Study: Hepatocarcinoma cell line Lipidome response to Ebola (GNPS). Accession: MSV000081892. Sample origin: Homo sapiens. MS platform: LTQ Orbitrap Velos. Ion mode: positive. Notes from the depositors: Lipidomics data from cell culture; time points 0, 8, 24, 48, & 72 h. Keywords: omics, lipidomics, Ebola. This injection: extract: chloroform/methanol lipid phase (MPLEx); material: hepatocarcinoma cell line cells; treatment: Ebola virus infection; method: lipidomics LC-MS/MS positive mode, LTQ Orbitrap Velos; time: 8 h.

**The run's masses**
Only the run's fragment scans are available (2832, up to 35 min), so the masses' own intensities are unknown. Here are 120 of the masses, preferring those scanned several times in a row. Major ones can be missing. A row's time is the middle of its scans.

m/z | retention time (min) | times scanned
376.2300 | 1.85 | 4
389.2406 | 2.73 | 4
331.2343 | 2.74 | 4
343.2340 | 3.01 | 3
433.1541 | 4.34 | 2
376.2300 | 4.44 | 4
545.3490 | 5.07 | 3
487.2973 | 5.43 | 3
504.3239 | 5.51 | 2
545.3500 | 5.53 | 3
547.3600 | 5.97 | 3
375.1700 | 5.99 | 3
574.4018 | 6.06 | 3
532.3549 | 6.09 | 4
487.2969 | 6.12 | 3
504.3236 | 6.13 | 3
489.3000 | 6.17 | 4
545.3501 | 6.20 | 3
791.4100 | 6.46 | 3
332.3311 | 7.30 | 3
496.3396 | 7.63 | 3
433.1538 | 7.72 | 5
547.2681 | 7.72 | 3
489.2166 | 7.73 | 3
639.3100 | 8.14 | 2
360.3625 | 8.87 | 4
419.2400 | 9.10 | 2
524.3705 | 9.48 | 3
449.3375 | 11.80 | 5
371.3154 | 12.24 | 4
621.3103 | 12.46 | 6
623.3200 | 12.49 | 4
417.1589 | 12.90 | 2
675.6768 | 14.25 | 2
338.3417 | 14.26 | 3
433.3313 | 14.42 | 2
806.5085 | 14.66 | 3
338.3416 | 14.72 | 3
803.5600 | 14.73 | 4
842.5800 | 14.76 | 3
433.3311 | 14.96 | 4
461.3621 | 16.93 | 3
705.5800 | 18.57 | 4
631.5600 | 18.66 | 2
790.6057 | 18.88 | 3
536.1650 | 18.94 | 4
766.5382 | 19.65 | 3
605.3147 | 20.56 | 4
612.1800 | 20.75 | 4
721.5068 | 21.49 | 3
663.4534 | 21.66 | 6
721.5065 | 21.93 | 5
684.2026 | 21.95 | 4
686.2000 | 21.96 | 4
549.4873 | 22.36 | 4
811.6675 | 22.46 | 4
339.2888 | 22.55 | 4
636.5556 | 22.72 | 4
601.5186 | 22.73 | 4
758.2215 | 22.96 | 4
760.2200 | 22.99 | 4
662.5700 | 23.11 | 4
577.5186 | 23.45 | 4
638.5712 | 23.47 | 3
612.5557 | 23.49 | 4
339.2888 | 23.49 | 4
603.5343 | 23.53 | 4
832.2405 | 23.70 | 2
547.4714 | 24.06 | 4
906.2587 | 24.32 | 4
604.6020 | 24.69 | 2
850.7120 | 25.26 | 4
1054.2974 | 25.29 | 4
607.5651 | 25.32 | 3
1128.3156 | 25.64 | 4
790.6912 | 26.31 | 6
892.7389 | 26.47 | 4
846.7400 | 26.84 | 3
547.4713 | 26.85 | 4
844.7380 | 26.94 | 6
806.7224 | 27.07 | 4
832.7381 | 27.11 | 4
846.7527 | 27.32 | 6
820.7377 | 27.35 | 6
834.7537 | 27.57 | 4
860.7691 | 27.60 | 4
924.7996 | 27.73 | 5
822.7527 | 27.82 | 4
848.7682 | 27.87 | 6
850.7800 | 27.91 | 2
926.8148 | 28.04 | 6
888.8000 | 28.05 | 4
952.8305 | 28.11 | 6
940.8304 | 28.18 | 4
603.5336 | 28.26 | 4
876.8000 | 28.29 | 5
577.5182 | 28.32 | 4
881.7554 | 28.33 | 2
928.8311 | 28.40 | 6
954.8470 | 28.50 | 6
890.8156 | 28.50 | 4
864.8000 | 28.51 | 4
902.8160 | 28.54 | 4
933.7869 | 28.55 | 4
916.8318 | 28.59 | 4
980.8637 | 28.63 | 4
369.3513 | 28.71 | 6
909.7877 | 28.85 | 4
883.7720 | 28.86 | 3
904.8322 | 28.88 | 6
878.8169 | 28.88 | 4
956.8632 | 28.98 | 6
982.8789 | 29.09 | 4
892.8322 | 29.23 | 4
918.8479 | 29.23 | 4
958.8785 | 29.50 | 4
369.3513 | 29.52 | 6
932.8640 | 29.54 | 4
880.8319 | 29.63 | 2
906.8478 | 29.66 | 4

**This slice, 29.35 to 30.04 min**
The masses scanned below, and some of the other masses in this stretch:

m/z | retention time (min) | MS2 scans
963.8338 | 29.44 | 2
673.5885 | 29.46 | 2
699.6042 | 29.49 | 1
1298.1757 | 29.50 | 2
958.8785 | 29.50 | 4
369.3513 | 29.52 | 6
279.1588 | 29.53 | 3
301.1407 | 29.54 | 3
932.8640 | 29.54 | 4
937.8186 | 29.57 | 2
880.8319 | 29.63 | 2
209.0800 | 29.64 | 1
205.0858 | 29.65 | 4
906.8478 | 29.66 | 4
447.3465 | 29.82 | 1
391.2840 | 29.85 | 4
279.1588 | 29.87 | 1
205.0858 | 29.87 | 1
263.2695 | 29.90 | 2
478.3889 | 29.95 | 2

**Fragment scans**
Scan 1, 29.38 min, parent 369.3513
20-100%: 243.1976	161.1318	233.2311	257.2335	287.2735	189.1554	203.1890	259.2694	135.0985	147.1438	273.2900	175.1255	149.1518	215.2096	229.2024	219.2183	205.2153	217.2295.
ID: Ion formula probably C27H45+. This scan alone may not settle the call. Much of the strong signal is not assigned to this ion.

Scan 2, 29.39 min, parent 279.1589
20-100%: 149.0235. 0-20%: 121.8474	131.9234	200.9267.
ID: C16H23O4+; most likely C16H22O4 as [M+H]+. No structure assigned. Confidence 0.77. Likely class: Benzene and substituted derivatives.
Fragment ions: 149.0235 C8H5O3+
Possible structures for C16H22O4 [M+H]+ (probability): 27% Dibutyl phthalate, CCCCOC(=O)c1ccccc1C(=O)OCCCC; 7% Diisobutyl phthalate, CC(C)COC(=O)c1ccccc1C(=O)OCC(C)C; 6% Octyl hydrogen phthalate, CCCCCCCCOC(=O)c1ccccc1C(=O)O; 60% none of these

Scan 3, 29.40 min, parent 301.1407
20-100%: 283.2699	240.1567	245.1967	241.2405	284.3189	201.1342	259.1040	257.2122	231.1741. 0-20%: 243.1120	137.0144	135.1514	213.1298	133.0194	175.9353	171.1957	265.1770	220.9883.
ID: Ion formula probably C16H22NaO4+. This scan alone may not settle the call. Much of the strong signal is not assigned to this ion.

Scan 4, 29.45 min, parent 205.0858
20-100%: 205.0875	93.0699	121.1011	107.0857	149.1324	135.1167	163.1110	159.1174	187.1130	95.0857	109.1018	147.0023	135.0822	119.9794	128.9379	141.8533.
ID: Ion formula probably C12H13O3+. This scan alone may not settle the call.

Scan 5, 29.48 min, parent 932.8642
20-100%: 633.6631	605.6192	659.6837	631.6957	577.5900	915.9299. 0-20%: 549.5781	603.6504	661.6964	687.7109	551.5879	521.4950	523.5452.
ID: Ion formula probably C59H114NO6+.

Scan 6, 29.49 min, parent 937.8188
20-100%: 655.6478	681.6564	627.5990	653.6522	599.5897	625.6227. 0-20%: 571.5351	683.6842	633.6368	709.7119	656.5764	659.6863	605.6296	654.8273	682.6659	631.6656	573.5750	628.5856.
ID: The ion is C59H110NaO6+. This scan alone may not settle the call.

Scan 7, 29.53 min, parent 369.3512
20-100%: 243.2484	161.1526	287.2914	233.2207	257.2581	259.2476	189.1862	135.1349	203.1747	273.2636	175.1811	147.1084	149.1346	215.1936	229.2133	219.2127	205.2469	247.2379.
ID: Ion formula probably C27H45+. This scan alone may not settle the call. Much of the strong signal is not assigned to this ion.

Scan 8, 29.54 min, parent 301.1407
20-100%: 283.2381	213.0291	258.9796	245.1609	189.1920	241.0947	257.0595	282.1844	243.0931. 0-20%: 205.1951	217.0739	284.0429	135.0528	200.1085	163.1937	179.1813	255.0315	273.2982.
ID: Ion formula probably C16H22NaO4+. This scan alone may not settle the call. Much of the strong signal is not assigned to this ion.

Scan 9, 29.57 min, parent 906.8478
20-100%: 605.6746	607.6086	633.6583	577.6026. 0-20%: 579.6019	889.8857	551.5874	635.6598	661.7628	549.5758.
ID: The ion is C57H112NO6+. This scan alone may not settle the call.

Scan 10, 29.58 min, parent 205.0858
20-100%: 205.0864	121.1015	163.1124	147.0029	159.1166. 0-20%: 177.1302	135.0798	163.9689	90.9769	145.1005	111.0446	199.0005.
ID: Ion formula probably C12H13O3+.

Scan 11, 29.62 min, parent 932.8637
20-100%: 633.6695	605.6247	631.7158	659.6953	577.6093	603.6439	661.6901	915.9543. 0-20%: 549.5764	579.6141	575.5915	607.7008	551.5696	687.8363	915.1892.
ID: Ion formula probably C59H114NO6+.

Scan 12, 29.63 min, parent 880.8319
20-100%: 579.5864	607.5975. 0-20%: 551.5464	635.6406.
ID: The ion is C55H110NO6+. This scan alone may not settle the call. Much of the strong signal is not assigned to this ion.

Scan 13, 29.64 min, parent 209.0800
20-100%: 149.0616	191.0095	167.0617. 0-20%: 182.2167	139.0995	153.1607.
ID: Ion formula probably C11H13O4+. This scan alone may not settle the call. Much of the strong signal is not assigned to this ion.

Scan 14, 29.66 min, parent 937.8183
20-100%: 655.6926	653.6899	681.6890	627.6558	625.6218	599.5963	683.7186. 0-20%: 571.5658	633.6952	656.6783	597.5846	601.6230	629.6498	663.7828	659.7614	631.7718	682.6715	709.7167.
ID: Ion formula probably C59H110NaO6+. This scan alone may not settle the call.

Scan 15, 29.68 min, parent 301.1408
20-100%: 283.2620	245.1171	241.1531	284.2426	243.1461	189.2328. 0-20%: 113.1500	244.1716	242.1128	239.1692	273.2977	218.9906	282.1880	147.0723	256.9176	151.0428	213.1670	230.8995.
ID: Ion formula probably C16H22NaO4+. This scan alone may not settle the call.

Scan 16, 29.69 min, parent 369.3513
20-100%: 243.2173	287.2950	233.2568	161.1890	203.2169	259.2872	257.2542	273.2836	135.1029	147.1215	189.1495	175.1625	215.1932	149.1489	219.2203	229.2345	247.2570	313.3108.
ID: The ion is C27H45+. This scan alone may not settle the call. Much of the strong signal is not assigned to this ion.

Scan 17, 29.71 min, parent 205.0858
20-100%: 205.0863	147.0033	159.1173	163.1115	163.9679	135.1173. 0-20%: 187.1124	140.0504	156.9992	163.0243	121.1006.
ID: Ion formula probably C12H13O3+. This scan alone may not settle the call.

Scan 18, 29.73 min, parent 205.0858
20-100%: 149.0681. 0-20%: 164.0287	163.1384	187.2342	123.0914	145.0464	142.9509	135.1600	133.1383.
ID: Ion formula probably C12H13O3+. This scan alone may not settle the call. Much of the strong signal is not assigned to this ion.

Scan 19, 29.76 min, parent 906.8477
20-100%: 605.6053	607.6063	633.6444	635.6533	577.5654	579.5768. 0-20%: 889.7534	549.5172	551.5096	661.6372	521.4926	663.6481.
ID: Ion formula probably C57H112NO6+.

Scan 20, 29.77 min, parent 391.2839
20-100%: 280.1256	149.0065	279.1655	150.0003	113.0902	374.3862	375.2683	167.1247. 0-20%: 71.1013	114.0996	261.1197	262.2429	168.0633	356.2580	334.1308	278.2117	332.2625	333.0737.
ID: The ion is C24H39O4+. This scan alone may not settle the call. Much of the strong signal is not assigned to this ion.

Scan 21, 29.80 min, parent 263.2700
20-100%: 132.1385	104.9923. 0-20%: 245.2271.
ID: Ion formula probably C14H35N2O2+. Confidence 0.74.
Fragment ions: 132.1385 C7H18NO+

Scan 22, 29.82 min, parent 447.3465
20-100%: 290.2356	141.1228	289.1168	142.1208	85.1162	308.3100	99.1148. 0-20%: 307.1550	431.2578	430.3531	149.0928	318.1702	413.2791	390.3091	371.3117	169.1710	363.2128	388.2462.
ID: Ion formula probably C28H47O4+. This scan alone may not settle the call. Much of the strong signal is not assigned to this ion.

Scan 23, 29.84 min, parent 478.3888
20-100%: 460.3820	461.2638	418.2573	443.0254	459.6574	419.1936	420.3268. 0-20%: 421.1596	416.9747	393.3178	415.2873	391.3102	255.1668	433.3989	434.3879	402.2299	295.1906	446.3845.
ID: Ion formula probably C29H52NO4+.

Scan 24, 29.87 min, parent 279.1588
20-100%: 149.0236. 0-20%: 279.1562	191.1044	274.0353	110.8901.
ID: C16H23O4+; most likely C16H22O4 as [M+H]+. No structure assigned. Confidence 0.88. Likely class: Benzene and substituted derivatives.
Fragment ions: 279.1562 precursor; 149.0236 C8H5O3+
Possible structures for C16H22O4 [M+H]+ (probability): 29% Diisobutyl phthalate, CC(C)COC(=O)c1ccccc1C(=O)OCC(C)C; 8% Dibutyl phthalate, CCCCOC(=O)c1ccccc1C(=O)OCCCC; 7% Octyl hydrogen phthalate, CCCCCCCCOC(=O)c1ccccc1C(=O)O; 56% none of these

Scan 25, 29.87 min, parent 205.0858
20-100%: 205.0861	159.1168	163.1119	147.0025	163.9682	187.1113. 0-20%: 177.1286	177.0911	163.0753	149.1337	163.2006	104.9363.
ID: Ion formula probably C12H13O3+. This scan alone may not settle the call.

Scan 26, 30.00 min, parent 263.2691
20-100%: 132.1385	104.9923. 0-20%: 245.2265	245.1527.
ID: Ion formula probably C14H35N2O2+. Confidence 0.74.
Fragment ions: 132.1385 C7H18NO+

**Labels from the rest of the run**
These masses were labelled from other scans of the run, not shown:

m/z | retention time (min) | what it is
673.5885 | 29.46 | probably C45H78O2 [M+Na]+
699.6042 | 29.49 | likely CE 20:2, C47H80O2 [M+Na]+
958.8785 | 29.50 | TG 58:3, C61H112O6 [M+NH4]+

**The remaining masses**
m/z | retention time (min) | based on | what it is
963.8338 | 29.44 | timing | probably [M+Na]+ of the molecule that gives 958.8785 (TG 58:3)
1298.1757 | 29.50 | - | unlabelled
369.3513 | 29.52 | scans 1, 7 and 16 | tentatively C27H45+ (the spectrum may be mixed)
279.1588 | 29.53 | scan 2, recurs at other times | probably C16H22O4 [M+H]+ (perhaps background, or a peak's tail)
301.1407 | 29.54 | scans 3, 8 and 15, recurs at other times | tentatively C16H22NaO4+ (the spectrum may be mixed) (perhaps background, or a peak's tail)
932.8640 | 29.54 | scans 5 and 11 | tentatively C59H114NO6+
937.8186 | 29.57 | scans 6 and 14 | probably C59H110NaO6+
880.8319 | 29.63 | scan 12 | probably C55H110NO6+ (the spectrum may be mixed)
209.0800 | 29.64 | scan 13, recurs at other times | tentatively C11H13O4+ (the spectrum may be mixed) (perhaps background, or a peak's tail)
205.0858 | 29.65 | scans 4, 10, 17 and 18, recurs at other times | tentatively C12H13O3+ (perhaps background, or a peak's tail)
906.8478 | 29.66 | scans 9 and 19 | probably C57H112NO6+
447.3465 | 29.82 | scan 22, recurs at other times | tentatively C28H47O4+ (the spectrum may be mixed) (perhaps background, or a peak's tail)
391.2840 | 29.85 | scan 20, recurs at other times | probably C24H39O4+ (the spectrum may be mixed) (perhaps background, or a peak's tail)
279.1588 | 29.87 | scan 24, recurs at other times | probably C16H22O4 [M+H]+ (perhaps background, or a peak's tail)
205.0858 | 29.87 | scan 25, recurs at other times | tentatively C12H13O3+ (perhaps background, or a peak's tail)
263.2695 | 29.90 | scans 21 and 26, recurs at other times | tentatively C14H35N2O2+ (perhaps background, or a peak's tail)
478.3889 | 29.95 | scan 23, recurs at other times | tentatively C29H52NO4+ (perhaps background, or a peak's tail)

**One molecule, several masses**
- At 29.50 min, 2 masses probably come from one molecule, TG 58:3 (C61H112O6): 958.8785 [M+NH4]+ and 963.8338 [M+Na]+.